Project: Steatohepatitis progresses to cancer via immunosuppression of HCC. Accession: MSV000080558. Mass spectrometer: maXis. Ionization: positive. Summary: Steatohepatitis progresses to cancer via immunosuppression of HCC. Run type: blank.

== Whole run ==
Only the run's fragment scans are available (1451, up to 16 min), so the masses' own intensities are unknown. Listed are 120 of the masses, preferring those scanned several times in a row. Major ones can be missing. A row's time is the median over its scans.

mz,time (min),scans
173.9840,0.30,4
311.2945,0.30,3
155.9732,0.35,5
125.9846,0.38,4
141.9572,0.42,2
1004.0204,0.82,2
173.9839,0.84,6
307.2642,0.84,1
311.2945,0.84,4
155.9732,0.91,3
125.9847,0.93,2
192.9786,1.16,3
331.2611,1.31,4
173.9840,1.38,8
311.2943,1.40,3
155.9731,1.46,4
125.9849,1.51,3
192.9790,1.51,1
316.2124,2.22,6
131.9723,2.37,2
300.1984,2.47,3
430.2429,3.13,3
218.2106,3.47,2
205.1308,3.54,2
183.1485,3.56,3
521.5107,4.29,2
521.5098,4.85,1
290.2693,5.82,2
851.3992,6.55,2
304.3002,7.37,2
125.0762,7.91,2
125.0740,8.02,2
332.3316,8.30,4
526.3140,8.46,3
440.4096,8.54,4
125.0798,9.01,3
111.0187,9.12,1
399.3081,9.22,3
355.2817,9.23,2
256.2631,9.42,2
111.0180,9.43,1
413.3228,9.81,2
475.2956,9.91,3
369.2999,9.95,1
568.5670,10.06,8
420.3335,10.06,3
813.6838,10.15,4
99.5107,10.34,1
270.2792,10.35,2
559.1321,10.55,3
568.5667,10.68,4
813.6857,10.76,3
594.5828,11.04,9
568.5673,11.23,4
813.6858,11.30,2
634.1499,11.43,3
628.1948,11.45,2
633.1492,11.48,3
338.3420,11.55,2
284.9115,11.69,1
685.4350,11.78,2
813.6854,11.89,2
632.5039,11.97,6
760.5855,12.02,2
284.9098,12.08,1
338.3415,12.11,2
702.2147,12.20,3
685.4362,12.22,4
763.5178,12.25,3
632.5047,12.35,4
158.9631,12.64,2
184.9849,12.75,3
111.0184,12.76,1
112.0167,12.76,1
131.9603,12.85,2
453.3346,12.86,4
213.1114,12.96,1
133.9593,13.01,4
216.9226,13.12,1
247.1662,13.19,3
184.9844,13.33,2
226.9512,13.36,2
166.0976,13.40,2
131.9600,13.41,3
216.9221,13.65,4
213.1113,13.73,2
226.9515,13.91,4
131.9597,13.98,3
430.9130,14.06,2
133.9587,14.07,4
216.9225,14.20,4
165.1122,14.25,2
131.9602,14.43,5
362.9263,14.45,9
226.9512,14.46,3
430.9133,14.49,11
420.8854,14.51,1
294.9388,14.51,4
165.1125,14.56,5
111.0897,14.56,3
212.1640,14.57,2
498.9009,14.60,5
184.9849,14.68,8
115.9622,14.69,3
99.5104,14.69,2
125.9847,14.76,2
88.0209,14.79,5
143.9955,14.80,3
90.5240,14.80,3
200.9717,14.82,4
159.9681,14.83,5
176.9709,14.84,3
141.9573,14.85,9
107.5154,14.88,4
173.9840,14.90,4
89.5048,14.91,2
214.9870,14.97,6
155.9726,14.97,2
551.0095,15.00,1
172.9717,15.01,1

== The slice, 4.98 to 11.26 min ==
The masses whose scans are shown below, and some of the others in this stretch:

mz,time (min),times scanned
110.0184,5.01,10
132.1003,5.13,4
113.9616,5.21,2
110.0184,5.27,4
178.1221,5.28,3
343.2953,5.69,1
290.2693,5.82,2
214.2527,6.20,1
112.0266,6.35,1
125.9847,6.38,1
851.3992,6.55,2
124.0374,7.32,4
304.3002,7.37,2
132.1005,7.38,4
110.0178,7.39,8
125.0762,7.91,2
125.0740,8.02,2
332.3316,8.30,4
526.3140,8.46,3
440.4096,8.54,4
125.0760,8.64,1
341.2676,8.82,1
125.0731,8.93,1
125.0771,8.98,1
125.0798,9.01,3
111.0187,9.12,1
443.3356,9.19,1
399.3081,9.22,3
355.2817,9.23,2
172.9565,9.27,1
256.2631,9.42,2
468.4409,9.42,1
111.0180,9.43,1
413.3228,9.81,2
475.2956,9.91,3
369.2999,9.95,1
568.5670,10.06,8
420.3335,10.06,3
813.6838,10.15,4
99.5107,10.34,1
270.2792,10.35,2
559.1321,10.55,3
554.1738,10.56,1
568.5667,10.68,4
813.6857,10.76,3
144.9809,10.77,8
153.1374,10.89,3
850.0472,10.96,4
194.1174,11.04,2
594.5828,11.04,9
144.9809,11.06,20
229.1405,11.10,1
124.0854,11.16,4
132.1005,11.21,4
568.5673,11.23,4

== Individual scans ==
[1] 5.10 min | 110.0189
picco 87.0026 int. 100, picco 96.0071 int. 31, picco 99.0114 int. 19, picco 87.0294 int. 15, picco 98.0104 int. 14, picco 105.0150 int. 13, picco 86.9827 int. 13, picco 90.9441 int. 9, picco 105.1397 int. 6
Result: Likely inorganic or metal-containing ion. Estimated probability 0.81.

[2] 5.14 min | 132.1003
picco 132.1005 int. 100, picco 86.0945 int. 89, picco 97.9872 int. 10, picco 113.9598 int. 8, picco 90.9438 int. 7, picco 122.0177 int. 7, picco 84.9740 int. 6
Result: Best ion formula, uncertain: C6H14NO2+. A better scan would help confirm this.

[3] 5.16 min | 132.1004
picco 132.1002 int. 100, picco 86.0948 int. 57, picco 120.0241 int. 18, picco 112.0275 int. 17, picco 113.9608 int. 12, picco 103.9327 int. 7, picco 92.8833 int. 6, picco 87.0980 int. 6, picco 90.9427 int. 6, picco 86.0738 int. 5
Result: Precursor loses CH2O2 to 86.0948. No confident formula. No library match.

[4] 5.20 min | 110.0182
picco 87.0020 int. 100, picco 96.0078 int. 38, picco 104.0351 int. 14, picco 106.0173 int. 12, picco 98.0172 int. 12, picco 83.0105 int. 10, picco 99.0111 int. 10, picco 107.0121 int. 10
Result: Likely inorganic or metal-containing ion. Estimated probability 0.81.

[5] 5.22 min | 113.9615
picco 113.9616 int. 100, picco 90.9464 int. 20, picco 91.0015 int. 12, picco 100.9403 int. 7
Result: Likely inorganic or metal-containing ion. Estimated probability 0.80.

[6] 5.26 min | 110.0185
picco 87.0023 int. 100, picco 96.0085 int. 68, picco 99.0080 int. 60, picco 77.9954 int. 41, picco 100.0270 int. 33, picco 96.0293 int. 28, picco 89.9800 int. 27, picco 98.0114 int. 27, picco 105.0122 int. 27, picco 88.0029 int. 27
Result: Likely inorganic or metal-containing ion. Estimated probability 0.81.

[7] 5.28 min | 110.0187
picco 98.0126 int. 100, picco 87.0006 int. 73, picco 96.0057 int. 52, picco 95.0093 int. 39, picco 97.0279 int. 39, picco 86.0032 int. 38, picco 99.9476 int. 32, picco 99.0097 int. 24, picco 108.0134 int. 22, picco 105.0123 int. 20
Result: Likely inorganic or metal-containing ion. A better scan would help confirm this. Estimated probability 0.80.

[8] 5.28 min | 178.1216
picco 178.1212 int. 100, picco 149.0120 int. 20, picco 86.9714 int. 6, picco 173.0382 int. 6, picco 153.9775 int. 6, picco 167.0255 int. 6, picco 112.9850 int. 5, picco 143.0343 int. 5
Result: Ion formula C11H16NO+; adduct and structure open. A better scan would help confirm this.

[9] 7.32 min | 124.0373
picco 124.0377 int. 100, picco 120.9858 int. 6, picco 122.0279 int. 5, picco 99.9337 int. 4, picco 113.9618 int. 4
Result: Best ion formula, uncertain: C4H7NNaO2+. A better scan would help confirm this.

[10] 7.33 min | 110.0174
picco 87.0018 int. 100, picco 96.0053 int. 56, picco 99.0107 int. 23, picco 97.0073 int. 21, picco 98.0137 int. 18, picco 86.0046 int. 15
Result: Probably not a sample metabolite as such: magnesium adduct ion, MgC2H7O2Na+. Estimated probability 0.81.

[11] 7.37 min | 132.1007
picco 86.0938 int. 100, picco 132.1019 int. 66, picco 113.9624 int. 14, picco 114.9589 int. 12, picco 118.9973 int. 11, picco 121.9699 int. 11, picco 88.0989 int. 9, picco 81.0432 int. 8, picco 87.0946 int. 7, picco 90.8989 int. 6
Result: Ion formula C6H14NO2+; adduct and structure open. A better scan would help confirm this.

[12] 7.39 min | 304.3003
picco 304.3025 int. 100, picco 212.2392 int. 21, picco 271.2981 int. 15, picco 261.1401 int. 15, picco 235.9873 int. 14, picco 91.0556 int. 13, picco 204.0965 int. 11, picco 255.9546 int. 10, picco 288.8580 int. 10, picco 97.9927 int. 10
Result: Best ion formula, uncertain: C21H38N+.

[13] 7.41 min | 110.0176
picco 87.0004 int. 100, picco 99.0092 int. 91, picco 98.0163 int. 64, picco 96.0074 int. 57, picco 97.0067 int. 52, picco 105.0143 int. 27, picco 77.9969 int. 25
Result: Probably not a sample metabolite as such: magnesium adduct ion, MgC2H7O2Na+. Estimated probability 0.81.

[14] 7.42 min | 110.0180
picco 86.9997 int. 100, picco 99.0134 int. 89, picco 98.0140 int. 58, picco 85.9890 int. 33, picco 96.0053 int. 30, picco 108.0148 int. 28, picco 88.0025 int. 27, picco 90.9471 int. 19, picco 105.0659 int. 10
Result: Likely inorganic or metal-containing ion. A better scan would help confirm this. Estimated probability 0.80.

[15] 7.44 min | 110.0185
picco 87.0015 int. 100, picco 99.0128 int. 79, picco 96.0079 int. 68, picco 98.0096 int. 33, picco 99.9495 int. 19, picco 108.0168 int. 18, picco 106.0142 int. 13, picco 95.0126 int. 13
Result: Likely inorganic or metal-containing ion. Estimated probability 0.81.

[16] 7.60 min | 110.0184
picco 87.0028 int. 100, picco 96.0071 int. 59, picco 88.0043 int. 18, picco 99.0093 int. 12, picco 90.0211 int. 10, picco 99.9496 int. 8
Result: Likely inorganic or metal-containing ion. A better scan would help confirm this. Estimated probability 0.80.

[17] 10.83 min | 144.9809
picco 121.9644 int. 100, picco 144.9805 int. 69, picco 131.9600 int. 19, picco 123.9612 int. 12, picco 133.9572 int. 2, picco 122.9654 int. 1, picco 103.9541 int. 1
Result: Likely inorganic or metal-containing ion. Estimated probability 0.80.

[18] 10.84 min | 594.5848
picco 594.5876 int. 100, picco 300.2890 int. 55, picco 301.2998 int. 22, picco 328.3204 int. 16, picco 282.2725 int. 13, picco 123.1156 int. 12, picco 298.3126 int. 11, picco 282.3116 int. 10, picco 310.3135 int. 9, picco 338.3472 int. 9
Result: Candidate ion formulas, none certain: C38H76NO3+, score 0.33. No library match.

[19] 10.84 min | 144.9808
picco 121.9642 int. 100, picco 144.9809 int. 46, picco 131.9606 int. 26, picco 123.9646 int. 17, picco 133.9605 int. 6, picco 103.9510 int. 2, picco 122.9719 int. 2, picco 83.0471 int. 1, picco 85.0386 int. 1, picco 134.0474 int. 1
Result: Likely inorganic or metal-containing ion. Estimated probability 0.80.

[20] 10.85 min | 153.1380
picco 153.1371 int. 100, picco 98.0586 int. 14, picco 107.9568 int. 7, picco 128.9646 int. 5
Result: Best ion formula, uncertain: C9H17N2+. A better scan would help confirm this.

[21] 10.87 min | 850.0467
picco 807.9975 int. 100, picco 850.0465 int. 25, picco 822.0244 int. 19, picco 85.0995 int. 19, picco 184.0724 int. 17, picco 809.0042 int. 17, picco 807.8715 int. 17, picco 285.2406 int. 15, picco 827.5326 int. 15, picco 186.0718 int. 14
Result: Precursor loses C3H6 to 807.9975. No confident formula. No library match.

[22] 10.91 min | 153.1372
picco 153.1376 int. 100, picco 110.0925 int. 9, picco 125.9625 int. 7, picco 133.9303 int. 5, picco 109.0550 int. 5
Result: Best ion formula, uncertain: C9H17N2+. A better scan would help confirm this.

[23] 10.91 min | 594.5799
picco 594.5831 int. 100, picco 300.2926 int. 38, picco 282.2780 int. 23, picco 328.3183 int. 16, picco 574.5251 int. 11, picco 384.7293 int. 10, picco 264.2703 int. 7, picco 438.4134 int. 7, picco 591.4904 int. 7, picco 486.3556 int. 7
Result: Candidate ion formulas, none certain: C38H76NO3+, score 0.25. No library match.

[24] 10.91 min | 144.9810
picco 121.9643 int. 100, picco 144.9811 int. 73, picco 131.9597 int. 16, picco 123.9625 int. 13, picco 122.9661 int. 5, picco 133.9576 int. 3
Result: Best ion formula, uncertain: C2H7ClO3P+. A better scan would help confirm this. Some main peaks are unassigned, so the spectrum may be mixed.

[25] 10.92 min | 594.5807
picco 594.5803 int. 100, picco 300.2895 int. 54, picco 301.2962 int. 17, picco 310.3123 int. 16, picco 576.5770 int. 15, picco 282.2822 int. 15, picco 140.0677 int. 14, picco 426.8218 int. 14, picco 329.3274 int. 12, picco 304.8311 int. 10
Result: Candidate ion formulas, none certain: C38H76NO3+, score 0.40. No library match.

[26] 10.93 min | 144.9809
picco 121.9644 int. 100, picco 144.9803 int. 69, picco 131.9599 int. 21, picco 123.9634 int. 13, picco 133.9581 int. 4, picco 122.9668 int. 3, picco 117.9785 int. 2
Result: Best ion formula, uncertain: C2H7ClO3P+. A better scan would help confirm this. Some main peaks are unassigned, so the spectrum may be mixed.

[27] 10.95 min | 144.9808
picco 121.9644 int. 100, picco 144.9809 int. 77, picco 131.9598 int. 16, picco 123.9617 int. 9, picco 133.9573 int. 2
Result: Best ion formula, uncertain: C2H7ClO3P+. A better scan would help confirm this. Some main peaks are unassigned, so the spectrum may be mixed.

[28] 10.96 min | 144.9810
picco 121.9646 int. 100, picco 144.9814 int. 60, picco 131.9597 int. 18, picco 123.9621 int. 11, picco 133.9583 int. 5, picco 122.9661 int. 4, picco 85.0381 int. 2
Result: Best ion formula, uncertain: C2H7ClO3P+. A better scan would help confirm this. Some main peaks are unassigned, so the spectrum may be mixed.

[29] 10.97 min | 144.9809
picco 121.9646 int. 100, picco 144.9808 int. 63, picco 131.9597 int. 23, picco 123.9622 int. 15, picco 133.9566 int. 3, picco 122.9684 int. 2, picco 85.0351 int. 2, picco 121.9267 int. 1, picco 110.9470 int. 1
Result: Likely inorganic or metal-containing ion. Estimated probability 0.80.

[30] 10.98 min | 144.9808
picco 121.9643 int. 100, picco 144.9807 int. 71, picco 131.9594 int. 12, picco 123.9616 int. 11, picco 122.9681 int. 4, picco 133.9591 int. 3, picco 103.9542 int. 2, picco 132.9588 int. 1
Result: Best ion formula, uncertain: C2H7ClO3P+. A better scan would help confirm this. Some main peaks are unassigned, so the spectrum may be mixed.

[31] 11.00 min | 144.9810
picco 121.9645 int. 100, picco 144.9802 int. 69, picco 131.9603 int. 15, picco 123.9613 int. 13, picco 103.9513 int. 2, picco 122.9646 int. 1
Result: Best ion formula, uncertain: C2H7ClO3P+. A better scan would help confirm this. Some main peaks are unassigned, so the spectrum may be mixed.

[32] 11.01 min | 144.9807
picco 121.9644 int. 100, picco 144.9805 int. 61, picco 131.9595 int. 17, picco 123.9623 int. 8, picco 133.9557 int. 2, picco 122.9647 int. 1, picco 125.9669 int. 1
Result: Best ion formula, uncertain: C2H7ClO3P+. A better scan would help confirm this. Some main peaks are unassigned, so the spectrum may be mixed.

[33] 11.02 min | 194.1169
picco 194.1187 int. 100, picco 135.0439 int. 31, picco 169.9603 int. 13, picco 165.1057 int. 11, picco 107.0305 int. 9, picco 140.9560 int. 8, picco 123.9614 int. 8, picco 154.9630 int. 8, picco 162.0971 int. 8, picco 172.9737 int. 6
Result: Best ion formula, uncertain: C11H16NO2+. A better scan would help confirm this.

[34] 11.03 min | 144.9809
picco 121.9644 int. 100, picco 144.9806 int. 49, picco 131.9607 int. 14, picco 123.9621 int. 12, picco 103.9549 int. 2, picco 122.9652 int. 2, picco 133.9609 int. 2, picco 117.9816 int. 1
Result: Likely inorganic or metal-containing ion. Estimated probability 0.80.

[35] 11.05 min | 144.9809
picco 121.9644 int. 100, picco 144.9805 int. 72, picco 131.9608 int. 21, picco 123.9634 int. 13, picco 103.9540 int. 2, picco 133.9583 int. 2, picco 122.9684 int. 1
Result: Likely inorganic or metal-containing ion. Estimated probability 0.80.

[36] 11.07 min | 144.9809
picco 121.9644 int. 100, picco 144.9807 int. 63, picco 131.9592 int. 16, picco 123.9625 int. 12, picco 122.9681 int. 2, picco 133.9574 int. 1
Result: Best ion formula, uncertain: C2H7ClO3P+. A better scan would help confirm this. Some main peaks are unassigned, so the spectrum may be mixed.

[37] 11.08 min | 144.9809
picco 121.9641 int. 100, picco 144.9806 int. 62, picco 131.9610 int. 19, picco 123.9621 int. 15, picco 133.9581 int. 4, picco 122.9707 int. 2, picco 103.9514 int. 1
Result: Best ion formula, uncertain: C2H7ClO3P+. A better scan would help confirm this. Some main peaks are unassigned, so the spectrum may be mixed.

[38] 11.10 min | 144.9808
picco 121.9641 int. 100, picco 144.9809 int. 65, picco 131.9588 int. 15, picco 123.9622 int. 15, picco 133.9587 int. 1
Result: Best ion formula, uncertain: C2H7ClO3P+. A better scan would help confirm this. Some main peaks are unassigned, so the spectrum may be mixed.

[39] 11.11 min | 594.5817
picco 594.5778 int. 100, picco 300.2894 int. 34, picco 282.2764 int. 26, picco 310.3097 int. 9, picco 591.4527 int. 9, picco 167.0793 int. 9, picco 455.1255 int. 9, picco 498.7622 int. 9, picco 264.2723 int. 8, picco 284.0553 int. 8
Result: Best ion formula, uncertain: C38H76NO3+.

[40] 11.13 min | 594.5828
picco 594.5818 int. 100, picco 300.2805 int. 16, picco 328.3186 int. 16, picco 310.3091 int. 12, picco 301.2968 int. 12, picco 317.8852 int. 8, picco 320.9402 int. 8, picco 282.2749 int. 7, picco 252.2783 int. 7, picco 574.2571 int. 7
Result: Best ion formula, uncertain: C38H76NO3+.

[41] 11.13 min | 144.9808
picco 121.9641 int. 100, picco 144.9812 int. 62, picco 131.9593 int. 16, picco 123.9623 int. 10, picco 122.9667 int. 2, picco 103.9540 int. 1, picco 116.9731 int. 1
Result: Best ion formula, uncertain: C2H7ClO3P+. A better scan would help confirm this. Some main peaks are unassigned, so the spectrum may be mixed.

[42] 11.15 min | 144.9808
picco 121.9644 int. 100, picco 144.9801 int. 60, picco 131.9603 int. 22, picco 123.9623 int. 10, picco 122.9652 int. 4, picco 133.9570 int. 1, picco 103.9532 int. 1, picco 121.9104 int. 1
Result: Best ion formula, uncertain: C2H7ClO3P+. A better scan would help confirm this. Some main peaks are unassigned, so the spectrum may be mixed.

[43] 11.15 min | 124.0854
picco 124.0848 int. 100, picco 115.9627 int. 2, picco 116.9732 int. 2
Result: Likely inorganic or metal-containing ion. A better scan would help confirm this. Estimated probability 0.73.

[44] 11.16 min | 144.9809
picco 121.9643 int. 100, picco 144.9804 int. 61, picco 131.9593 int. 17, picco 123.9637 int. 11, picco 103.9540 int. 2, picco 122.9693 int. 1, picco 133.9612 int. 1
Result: Best ion formula, uncertain: C2H7ClO3P+. A better scan would help confirm this. Some main peaks are unassigned, so the spectrum may be mixed.

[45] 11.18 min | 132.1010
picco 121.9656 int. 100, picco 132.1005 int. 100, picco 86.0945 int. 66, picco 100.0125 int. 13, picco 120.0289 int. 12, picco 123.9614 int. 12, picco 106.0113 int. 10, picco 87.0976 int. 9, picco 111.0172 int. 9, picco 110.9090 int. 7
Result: Ion formula C6H14NO2+; adduct and structure open. A better scan would help confirm this.

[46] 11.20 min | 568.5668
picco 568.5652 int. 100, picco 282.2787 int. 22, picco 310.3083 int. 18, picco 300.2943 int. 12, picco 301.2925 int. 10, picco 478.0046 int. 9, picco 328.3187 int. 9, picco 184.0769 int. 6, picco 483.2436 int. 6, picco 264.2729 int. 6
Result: Ion formula C36H74NO3+; adduct and structure open. A better scan would help confirm this.

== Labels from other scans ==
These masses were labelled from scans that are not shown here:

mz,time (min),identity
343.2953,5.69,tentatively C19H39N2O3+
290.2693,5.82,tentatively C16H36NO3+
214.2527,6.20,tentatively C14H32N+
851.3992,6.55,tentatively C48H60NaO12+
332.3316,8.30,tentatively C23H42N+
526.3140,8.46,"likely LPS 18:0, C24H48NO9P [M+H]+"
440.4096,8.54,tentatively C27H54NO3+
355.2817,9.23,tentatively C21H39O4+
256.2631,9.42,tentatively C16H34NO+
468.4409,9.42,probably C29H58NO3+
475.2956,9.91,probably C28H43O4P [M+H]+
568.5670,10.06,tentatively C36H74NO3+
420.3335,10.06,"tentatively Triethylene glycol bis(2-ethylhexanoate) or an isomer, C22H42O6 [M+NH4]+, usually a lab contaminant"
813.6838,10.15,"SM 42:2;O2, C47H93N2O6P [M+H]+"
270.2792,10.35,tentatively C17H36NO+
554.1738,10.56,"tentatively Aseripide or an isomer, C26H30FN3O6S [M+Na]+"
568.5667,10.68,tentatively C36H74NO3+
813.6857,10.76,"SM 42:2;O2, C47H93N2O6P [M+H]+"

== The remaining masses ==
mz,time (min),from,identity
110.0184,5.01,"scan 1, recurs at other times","probably an inorganic or metal-containing ion (perhaps background, or a peak's tail)"
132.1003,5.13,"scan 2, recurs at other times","tentatively C6H14NO2+ (perhaps background, or a peak's tail)"
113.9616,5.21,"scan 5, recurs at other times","probably an inorganic or metal-containing ion (perhaps background, or a peak's tail)"
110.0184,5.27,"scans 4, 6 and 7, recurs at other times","probably an inorganic or metal-containing ion (perhaps background, or a peak's tail)"
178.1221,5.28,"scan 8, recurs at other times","probably C11H16NO+ (perhaps background, or a peak's tail)"
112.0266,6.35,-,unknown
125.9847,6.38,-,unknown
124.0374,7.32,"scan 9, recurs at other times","tentatively C4H7NNaO2+ (perhaps background, or a peak's tail)"
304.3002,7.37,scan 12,tentatively C21H38N+
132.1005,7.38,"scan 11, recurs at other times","probably C6H14NO2+ (perhaps background, or a peak's tail)"
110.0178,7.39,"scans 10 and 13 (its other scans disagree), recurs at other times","probably a magnesium adduct ion (perhaps background, or a peak's tail)"
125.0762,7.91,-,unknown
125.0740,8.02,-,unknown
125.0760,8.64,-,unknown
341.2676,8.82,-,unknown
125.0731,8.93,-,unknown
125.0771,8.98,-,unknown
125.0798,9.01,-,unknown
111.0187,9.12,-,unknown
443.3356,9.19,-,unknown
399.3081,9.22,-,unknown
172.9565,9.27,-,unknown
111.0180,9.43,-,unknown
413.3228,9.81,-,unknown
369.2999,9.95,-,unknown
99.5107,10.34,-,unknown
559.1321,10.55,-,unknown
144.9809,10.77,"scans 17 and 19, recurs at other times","probably an inorganic or metal-containing ion (perhaps background, or a peak's tail)"
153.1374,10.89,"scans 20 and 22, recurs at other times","tentatively C9H17N2+ (perhaps background, or a peak's tail)"
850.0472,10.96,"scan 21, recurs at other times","unknown (perhaps background, or a peak's tail)"
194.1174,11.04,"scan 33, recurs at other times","tentatively C11H16NO2+ (perhaps background, or a peak's tail)"
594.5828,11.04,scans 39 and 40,tentatively C38H76NO3+
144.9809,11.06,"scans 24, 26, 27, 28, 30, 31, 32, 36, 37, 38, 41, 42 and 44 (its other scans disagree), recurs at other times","tentatively C2H7ClO3P+ (the spectrum may be mixed) (perhaps background, or a peak's tail)"
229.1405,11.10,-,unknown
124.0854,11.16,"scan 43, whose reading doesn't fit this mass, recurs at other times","unknown (perhaps background, or a peak's tail)"
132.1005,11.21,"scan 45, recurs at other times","probably C6H14NO2+ (perhaps background, or a peak's tail)"
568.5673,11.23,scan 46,probably C36H74NO3+